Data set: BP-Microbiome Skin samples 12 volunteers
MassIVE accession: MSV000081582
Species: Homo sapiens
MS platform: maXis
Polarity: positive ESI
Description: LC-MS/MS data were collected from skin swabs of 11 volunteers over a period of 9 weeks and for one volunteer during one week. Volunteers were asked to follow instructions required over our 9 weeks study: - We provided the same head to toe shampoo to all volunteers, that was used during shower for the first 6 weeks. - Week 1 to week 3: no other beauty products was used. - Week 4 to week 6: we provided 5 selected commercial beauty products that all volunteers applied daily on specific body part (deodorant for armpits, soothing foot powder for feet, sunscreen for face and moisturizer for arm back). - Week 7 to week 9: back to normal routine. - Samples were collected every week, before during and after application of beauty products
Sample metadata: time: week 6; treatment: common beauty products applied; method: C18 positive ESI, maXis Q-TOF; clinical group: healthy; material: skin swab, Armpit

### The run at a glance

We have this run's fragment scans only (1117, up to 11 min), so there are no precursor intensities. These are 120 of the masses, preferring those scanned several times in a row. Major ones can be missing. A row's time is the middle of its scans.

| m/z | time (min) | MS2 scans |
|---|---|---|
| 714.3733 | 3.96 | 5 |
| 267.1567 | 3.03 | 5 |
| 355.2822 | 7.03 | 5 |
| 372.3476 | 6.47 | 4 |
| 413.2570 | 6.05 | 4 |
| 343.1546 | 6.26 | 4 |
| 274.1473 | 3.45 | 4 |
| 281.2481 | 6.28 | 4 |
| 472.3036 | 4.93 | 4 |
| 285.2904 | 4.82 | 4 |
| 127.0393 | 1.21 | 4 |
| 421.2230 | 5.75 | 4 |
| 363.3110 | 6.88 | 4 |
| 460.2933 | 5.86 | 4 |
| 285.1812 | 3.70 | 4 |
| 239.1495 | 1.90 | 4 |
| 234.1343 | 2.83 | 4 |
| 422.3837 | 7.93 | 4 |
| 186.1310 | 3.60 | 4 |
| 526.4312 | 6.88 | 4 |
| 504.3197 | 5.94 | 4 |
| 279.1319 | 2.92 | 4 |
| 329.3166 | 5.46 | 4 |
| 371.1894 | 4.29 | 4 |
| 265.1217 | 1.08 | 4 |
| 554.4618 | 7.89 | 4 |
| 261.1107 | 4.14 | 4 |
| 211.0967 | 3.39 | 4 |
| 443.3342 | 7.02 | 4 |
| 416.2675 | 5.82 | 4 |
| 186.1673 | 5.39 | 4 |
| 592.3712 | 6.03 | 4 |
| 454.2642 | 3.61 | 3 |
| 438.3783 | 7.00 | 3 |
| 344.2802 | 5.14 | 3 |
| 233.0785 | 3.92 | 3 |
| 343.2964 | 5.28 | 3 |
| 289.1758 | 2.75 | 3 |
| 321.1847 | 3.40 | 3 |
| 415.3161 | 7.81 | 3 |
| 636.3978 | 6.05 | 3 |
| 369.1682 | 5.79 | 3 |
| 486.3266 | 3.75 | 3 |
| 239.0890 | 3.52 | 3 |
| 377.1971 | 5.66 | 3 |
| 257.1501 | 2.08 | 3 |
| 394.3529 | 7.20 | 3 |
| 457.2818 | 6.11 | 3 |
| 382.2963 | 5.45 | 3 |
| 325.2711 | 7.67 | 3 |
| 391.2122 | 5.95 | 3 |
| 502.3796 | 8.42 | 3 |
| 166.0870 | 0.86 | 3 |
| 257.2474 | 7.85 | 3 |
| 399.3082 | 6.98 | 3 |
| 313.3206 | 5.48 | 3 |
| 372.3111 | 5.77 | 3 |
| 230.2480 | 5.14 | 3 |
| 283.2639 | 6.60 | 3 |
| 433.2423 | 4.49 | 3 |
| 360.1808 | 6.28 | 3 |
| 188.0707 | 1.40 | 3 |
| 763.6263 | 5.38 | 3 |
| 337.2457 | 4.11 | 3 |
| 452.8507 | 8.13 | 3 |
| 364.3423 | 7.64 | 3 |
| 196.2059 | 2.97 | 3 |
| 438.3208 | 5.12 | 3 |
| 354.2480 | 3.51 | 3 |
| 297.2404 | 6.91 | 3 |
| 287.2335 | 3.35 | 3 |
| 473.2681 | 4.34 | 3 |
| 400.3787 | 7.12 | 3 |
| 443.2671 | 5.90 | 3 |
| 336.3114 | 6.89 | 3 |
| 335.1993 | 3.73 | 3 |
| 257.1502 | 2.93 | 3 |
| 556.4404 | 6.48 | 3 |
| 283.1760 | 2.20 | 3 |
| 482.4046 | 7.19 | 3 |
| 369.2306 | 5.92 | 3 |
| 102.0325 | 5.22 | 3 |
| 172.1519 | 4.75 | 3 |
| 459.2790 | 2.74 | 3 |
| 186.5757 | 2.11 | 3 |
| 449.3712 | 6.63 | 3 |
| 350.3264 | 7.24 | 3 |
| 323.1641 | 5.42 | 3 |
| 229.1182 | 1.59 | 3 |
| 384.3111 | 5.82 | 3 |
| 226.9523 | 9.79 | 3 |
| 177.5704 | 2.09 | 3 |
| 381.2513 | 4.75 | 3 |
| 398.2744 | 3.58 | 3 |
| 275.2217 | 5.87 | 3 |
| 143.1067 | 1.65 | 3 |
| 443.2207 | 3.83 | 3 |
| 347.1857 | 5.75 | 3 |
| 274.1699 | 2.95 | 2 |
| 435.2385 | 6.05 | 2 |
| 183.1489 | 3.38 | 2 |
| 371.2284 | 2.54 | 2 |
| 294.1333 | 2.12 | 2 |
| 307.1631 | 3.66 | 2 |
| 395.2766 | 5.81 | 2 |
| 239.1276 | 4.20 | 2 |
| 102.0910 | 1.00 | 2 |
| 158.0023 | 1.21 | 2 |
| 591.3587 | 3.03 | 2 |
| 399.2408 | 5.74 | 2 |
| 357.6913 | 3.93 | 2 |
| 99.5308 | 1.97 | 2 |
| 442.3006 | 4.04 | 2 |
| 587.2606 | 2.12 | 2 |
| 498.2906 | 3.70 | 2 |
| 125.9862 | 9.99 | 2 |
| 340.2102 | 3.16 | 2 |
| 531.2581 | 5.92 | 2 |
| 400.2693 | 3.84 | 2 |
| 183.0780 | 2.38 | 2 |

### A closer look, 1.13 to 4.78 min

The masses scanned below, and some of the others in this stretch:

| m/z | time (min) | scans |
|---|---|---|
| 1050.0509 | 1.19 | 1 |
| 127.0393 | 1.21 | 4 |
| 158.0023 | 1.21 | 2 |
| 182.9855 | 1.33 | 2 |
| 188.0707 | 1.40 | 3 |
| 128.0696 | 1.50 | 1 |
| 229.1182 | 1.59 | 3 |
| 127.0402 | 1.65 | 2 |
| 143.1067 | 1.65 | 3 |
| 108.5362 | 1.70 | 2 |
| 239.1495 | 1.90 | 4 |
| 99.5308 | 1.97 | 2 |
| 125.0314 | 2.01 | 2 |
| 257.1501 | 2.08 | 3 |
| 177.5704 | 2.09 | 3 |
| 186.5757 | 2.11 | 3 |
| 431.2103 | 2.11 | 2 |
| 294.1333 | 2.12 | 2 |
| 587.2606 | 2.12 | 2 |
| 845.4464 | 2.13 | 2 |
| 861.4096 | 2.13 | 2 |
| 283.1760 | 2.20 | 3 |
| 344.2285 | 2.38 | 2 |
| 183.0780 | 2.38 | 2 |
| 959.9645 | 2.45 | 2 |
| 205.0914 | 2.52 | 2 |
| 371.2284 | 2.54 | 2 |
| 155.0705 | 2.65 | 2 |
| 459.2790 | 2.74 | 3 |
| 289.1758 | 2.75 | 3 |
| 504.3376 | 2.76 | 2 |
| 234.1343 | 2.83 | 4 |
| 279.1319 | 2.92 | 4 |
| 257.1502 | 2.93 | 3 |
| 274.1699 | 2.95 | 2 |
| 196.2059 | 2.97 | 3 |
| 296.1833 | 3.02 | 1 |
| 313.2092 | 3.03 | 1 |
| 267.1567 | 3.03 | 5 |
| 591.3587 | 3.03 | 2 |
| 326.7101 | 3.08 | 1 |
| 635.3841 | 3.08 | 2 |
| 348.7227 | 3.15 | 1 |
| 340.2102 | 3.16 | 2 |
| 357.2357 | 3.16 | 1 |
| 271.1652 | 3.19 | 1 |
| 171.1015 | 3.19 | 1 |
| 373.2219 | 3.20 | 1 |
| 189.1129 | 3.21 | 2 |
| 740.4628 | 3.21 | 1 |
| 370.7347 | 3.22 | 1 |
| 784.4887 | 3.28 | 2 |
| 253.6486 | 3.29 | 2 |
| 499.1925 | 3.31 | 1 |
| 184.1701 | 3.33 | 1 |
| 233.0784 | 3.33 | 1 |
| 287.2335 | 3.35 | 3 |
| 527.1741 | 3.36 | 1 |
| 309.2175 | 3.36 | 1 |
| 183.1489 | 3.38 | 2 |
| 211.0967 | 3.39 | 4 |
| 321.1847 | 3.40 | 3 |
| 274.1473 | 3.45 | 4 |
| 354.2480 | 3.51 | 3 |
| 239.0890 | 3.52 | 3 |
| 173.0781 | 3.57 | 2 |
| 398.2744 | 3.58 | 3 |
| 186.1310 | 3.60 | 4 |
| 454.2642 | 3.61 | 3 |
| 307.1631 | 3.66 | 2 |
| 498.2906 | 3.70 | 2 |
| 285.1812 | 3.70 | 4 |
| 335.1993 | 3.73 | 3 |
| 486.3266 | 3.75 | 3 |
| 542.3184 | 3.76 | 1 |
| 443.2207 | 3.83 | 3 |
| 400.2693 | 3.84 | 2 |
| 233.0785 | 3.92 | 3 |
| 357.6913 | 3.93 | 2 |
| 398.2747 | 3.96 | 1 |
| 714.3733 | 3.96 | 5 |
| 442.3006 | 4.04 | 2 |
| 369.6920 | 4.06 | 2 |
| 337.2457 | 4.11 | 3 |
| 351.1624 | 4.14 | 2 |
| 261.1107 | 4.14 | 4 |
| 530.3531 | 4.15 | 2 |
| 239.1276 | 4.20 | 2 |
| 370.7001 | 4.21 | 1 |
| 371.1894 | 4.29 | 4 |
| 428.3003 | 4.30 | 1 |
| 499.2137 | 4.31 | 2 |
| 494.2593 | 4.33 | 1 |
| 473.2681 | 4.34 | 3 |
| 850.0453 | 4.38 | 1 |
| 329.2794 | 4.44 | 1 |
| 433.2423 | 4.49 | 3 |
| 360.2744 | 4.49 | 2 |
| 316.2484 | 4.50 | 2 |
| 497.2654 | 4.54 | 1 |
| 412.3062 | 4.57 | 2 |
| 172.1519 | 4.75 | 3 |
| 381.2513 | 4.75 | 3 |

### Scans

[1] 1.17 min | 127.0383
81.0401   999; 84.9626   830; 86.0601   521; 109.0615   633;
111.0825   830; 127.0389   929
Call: Reads as inorganic or metal-containing ion. A better scan would help confirm this. Estimated probability 0.73.

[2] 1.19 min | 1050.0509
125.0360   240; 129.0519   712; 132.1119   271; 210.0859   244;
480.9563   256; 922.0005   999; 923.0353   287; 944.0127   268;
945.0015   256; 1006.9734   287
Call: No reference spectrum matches. No confident formula. By mass alone: 132.1119 C5H14N3O+.

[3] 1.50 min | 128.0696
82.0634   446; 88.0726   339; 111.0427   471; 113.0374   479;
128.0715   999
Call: Tentative composition C6H10NO2+. A better scan would help confirm this.

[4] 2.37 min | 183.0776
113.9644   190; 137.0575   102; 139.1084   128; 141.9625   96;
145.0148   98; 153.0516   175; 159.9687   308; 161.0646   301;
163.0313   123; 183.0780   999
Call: Tentative composition C6H16O4P+. The call may need more than this one scan. Some main peaks are unassigned, so the spectrum may be mixed.

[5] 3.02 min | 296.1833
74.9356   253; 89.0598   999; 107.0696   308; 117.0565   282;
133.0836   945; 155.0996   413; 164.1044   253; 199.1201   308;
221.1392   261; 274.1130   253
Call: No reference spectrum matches. No confident formula. By mass alone: 107.0696 C4H11O3+, 89.0598 C4H9O2+. Commonly read as 89.0598 (polyethylene glycol unit), though other structures fit.

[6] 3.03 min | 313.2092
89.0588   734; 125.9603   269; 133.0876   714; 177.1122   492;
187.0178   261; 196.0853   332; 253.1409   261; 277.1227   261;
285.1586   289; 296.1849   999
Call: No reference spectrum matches. Candidate ion formulas, none certain: C14H30N2NaO4+ 0.16. By mass alone: 89.0588 C4H9O2+. Commonly read as 89.0588 (polyethylene glycol unit), though other structures fit.

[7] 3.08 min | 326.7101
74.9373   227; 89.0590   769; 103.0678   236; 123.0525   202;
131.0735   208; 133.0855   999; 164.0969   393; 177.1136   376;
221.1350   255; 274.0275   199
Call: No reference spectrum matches. No confident formula. By mass alone: 89.0590 C4H9O2+. Commonly read as 89.0590 (polyethylene glycol unit), though other structures fit.

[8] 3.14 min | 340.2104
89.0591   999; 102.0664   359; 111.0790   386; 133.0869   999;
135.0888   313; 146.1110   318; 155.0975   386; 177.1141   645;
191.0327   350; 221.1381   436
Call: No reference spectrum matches. Candidate ion formulas, none certain: C18H30NO5+ 0.23. By mass alone: 89.0591 C4H9O2+. Commonly read as 89.0591 (polyethylene glycol unit), though other structures fit.

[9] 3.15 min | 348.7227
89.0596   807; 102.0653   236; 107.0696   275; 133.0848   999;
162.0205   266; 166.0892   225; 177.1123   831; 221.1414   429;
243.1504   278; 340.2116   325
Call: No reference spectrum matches. No confident formula. By mass alone: 107.0696 C4H11O3+, 89.0596 C4H9O2+. Commonly read as 89.0596 (polyethylene glycol unit), though other structures fit.

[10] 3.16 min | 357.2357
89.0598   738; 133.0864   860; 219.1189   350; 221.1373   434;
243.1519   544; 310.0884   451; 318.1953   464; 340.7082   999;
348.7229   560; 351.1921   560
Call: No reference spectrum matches. No confident formula. By mass alone: 89.0598 C4H9O2+. Commonly read as 89.0598 (polyethylene glycol unit), though other structures fit.

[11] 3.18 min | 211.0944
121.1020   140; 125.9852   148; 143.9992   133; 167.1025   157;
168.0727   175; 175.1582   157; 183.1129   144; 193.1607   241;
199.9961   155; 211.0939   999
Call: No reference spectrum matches. No confident formula.

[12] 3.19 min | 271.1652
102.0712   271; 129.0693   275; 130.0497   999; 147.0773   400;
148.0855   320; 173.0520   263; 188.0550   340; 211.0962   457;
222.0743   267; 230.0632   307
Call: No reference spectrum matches. No confident formula. By mass alone: 130.0497 C5H8NO3+.

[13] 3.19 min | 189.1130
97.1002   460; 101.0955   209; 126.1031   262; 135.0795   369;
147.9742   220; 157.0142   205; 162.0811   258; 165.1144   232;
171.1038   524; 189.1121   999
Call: C9H17O4+; most likely C9H16O4 as [M+H]+. No structure assigned.

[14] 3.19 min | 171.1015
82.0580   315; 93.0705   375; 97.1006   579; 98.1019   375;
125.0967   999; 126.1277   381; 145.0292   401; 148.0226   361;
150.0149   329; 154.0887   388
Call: C9H15O3+; most likely C9H14O3 as [M+H]+. No structure assigned. Some main peaks are unassigned, so the spectrum may be mixed.

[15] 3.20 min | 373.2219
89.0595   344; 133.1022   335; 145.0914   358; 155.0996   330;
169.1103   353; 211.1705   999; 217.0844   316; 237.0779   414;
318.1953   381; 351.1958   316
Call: Composition C19H33O7+; not identified further. A better scan would help confirm this. Some main peaks are unassigned, so the spectrum may be mixed.

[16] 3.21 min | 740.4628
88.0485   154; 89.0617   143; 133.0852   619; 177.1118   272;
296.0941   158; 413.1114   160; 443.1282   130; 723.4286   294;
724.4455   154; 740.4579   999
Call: Tentative composition C32H70NO17+. A better scan would help confirm this.

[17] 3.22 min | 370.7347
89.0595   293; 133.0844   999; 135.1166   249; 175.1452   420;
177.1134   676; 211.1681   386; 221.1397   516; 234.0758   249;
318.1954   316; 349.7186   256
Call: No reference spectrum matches. No confident formula. By mass alone: 135.1166 C10H15+, 89.0595 C4H9O2+. Commonly read as 89.0595 (polyethylene glycol unit), though other structures fit.

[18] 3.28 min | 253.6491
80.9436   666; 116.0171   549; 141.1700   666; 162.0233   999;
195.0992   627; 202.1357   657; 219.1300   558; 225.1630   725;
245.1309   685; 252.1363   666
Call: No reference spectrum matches. No confident formula.

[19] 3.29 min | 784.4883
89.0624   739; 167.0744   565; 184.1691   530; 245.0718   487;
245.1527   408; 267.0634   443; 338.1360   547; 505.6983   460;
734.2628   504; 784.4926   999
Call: Tentative composition C34H74NO18+. A better scan would help confirm this.

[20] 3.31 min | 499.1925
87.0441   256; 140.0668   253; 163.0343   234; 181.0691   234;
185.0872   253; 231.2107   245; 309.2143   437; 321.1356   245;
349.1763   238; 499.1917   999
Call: Composition C25H32NaO9+; not identified further. This ion alone may not settle the call.

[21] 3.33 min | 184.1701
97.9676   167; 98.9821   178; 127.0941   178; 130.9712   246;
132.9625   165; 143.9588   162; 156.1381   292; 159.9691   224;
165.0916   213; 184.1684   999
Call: Tentative composition C11H22NO+. Some main peaks are unassigned, so the spectrum may be mixed.

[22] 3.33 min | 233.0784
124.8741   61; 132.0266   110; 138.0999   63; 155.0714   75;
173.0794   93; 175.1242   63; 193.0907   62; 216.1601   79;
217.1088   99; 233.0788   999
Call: Tentative composition C11H14NaO4+. This ion alone may not settle the call.

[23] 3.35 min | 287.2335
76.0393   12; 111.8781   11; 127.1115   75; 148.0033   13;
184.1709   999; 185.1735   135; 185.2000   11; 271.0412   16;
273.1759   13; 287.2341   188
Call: [M+H]+ of C15H30N2O3, probably carboxymethyl-dimethyl-[3-(octanoylamino)propyl]azanium, CCCCCCCC(=O)NCCC[N+](C)(C)CC(=O)[O-]. A better scan would help confirm this. Estimated probability 0.72.
Peaks: m/z 127.1115 C8H15O+ (C7H16N2O2 lost) | m/z 184.1709 C11H22NO+ (C4H9NO2 lost) | m/z 287.2341 precursor
Possible structures for C15H30N2O3 [M+H]+ (probability): 0.72 carboxymethyl-dimethyl-[3-(octanoylamino)propyl]azanium, CCCCCCCC(=O)NCCC[N+](C)(C)CC(=O)[O-] | 0.28 none of these

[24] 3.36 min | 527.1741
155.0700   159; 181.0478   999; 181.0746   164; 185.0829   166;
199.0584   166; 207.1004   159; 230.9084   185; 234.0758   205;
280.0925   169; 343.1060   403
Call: Composition C24H31O13+; not identified further. A better scan would help confirm this. Some main peaks are unassigned, so the spectrum may be mixed.

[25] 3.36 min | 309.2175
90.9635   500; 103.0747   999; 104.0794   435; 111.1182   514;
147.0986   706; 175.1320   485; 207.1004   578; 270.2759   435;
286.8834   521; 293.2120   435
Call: Comes out with scan 23, and the two masses fit one molecule, C15H30N2O3, as [M+H]+ there and [M+Na]+ here. That would make the ion C15H30N2NaO3+.

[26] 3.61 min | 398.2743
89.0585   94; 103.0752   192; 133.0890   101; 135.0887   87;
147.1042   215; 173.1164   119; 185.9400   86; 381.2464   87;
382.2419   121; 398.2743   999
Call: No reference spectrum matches. Candidate ion formulas, none certain: C18H40NO8+ 0.30. Mass differences fit NH3 to 381.2464. By mass alone: 89.0585 C4H9O2+. Commonly read as 89.0585 (polyethylene glycol unit), though other structures fit.

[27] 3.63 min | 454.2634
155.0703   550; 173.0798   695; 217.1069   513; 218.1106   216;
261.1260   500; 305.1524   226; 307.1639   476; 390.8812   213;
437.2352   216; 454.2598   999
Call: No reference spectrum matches. No confident formula. Mass differences fit NH3 to 437.2352.

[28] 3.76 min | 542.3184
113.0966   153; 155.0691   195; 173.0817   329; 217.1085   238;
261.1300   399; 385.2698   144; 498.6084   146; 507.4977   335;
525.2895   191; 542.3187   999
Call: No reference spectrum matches. No confident formula. Mass differences fit NH3 to 525.2895.

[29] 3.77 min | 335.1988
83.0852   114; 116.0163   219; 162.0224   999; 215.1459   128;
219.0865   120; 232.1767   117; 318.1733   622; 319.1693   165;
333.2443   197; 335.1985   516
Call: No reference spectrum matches. Candidate ion formulas, none certain: C15H31N2O4S+ 0.47. Mass differences fit NH3 to 318.1733. By mass alone: 83.0852 C6H11+.

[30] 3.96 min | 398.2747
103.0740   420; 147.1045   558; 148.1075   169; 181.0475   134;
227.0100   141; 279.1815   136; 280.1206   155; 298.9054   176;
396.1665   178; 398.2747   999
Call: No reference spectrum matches. No confident formula.

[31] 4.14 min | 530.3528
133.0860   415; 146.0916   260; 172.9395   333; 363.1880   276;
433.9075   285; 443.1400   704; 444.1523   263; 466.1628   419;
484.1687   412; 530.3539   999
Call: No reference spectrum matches. No confident formula.

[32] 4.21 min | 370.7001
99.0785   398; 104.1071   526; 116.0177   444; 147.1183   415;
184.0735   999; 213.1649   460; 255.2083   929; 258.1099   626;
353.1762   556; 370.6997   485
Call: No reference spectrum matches. No confident formula. By mass alone: 104.1071 C5H14NO+. Commonly read as 104.1071 (choline), though other structures fit.

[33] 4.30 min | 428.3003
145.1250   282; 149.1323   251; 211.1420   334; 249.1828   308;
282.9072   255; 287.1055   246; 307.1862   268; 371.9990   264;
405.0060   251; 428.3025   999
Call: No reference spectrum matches. No confident formula. By mass alone: 149.1323 C11H17+.

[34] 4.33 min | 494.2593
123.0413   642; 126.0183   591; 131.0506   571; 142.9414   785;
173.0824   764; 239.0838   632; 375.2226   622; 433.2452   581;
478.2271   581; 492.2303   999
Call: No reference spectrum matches. No confident formula. By mass alone: 126.0183 C5H4NO3+.

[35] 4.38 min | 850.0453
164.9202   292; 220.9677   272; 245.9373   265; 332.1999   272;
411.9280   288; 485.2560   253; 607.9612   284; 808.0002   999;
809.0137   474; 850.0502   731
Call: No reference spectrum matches. No confident formula. Mass differences fit C3H6 to 808.0002.

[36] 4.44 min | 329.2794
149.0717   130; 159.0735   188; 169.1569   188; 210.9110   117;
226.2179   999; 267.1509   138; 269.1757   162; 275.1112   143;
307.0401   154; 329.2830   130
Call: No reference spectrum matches. Candidate ion formulas, none certain: C18H37N2O3+ 0.09.

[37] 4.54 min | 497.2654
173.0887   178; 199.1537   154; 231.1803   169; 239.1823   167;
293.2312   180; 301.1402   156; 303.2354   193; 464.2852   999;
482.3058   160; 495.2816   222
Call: Tentatively LTD4, CCCCCC=CCC=CC=CC=CC(SCC(N)C(=O)NCC(=O)O)C(O)CCCC(=O)O or a related isomer (C25H40N2O6S, [M+H]+). A better scan would help confirm this. Estimated probability 0.64.
Peaks: m/z 239.1823 C15H27S+ | m/z 303.2354 C17H35O2S+ (C8H6N2O4 lost)
Possible structures for C25H40N2O6S [M+H]+ (probability): 0.36 LTD4, CCCCCC=CCC=CC=CC=CC(SCC(N)C(=O)NCC(=O)O)C(O)CCCC(=O)O | 0.64 none of these

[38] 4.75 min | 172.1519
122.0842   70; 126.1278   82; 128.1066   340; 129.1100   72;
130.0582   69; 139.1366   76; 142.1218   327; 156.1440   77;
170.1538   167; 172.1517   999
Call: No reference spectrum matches. No confident formula.

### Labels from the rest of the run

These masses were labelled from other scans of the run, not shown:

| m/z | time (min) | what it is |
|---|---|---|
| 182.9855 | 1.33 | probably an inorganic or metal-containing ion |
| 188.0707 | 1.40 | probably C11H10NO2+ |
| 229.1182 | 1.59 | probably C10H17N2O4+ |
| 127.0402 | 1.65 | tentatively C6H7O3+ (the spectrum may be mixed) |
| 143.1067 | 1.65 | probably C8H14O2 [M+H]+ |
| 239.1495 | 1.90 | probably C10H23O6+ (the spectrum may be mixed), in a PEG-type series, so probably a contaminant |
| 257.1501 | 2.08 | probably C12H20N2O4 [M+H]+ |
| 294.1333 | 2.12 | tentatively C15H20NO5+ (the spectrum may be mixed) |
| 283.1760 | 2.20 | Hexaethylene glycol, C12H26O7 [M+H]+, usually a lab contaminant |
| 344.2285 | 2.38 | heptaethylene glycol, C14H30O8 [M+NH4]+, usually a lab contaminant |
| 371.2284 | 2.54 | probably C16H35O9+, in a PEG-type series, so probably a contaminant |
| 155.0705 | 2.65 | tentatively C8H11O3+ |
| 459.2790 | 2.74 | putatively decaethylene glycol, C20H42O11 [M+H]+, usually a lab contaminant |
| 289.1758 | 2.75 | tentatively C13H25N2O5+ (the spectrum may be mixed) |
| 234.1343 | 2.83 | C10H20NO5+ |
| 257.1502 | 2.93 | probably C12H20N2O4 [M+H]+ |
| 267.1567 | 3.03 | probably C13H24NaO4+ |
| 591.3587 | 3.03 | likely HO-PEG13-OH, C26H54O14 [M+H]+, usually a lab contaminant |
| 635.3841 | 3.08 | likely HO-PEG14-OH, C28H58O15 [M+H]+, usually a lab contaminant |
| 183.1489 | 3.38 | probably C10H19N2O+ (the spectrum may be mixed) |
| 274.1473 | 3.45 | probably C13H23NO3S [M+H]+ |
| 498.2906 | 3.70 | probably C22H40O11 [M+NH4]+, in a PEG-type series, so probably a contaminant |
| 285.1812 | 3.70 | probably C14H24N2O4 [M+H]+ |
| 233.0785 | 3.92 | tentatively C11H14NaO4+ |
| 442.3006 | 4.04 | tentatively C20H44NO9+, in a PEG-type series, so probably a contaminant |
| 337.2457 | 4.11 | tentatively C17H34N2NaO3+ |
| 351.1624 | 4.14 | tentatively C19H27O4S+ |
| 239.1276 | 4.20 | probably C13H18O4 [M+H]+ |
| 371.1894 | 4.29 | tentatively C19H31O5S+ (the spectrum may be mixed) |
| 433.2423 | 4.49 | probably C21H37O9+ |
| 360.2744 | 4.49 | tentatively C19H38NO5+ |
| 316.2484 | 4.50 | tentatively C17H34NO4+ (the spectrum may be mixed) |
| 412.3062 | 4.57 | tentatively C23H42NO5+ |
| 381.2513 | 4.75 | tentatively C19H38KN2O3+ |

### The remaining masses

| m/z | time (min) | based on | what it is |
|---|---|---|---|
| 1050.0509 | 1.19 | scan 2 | no label |
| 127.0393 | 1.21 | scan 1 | probably an inorganic or metal-containing ion |
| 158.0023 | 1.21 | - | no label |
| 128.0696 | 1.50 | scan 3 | tentatively C6H10NO2+ |
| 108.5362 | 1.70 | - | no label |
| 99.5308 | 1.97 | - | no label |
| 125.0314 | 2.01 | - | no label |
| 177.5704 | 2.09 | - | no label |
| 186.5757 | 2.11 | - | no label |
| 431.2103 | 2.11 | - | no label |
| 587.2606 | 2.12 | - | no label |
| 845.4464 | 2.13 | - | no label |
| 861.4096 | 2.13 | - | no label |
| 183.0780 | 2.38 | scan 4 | tentatively C6H16O4P+ (the spectrum may be mixed) |
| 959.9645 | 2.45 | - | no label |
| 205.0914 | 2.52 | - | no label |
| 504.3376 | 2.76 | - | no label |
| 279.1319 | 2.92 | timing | probably [M+Na]+ of the molecule that gives 257.1502 (C12H20N2O4) |
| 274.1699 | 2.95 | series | probably a PEG-type polymer or detergent, in a series with steps of C2H4O |
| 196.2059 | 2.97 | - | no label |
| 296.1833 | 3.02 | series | probably a PEG-type polymer or detergent, in a series with steps of C2H4O |
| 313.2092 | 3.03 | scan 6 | no label |
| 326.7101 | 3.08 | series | probably a PEG-type polymer or detergent, in a series with steps of C2H4O |
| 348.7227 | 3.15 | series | probably a PEG-type polymer or detergent, in a series with steps of C2H4O |
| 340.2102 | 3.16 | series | probably a PEG-type polymer or detergent, in a series with steps of C2H4O |
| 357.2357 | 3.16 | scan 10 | no label |
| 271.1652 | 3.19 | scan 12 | no label |
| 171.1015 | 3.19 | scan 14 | probably C9H14O3 [M+H]+ (the spectrum may be mixed) |
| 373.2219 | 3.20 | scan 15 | probably C19H33O7+ (the spectrum may be mixed) |
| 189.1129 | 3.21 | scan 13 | probably C9H16O4 [M+H]+ |
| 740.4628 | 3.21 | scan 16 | tentatively C32H70NO17+ |
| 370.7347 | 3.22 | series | probably a PEG-type polymer or detergent, in a series with steps of C2H4O |
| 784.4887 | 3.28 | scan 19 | tentatively C34H74NO18+ |
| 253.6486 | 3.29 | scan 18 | no label |
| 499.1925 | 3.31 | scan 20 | probably C25H32NaO9+ |
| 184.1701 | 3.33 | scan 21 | tentatively C11H22NO+ (the spectrum may be mixed) |
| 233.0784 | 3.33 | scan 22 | tentatively C11H14NaO4+ |
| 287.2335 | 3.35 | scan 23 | likely carboxymethyl-dimethyl-[3-(octanoylamino)propyl]azanium, C15H30N2O3 [M+H]+, usually a lab contaminant |
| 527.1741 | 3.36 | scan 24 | probably C24H31O13+ (the spectrum may be mixed) |
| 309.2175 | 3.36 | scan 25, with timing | probably [M+Na]+ of the molecule that gives 287.2335 (C15H30N2O3), usually a lab contaminant |
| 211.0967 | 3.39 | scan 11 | no label |
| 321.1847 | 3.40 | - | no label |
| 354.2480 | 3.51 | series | probably a PEG-type polymer or detergent, in a series with steps of C2H4O |
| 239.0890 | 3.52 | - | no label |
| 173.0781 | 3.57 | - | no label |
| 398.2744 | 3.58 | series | probably a PEG-type polymer or detergent, in a series with steps of C2H4O |
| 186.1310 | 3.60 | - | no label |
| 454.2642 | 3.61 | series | probably a PEG-type polymer or detergent, in a series with steps of C2H4O |
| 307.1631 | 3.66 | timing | probably [M+Na]+ of the molecule that gives 285.1812 (C14H24N2O4) |
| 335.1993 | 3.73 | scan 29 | no label |
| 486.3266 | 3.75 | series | probably a PEG-type polymer or detergent, in a series with steps of C2H4O |
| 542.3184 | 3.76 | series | probably a PEG-type polymer or detergent, in a series with steps of C2H4O |
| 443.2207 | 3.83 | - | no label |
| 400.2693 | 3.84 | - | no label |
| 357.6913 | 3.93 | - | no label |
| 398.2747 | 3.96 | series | probably a PEG-type polymer or detergent, in a series with steps of C2H4O |
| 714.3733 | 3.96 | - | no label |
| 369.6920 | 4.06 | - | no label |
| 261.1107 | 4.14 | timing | probably [M+Na]+ of the molecule that gives 239.1276 (C13H18O4) |
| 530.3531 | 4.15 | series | probably a PEG-type polymer or detergent, in a series with steps of C2H4O |
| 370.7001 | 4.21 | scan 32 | no label |
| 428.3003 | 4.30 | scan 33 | no label |
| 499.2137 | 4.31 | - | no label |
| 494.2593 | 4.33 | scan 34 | no label |
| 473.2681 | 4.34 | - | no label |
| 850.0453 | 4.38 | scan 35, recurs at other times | no label (perhaps background, or a peak's tail) |
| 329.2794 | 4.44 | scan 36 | no label |
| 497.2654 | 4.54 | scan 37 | tentatively LTD4 or an isomer, C25H40N2O6S [M+H]+ |
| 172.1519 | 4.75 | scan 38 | no label |

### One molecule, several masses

- At 2.93 min, 2 masses probably come from one molecule, C12H20N2O4: 257.1502 [M+H]+ and 279.1319 [M+Na]+.
- At 3.35 min, 2 masses probably come from one molecule, likely carboxymethyl-dimethyl-[3-(octanoylamino)propyl]azanium (C15H30N2O3), usually a lab contaminant: 287.2335 [M+H]+ and 309.2175 [M+Na]+.
- At 3.70 min, 2 masses probably come from one molecule, C14H24N2O4: 285.1812 [M+H]+ and 307.1631 [M+Na]+.
- At 4.20 min, 2 masses probably come from one molecule, C13H18O4: 239.1276 [M+H]+ and 261.1107 [M+Na]+.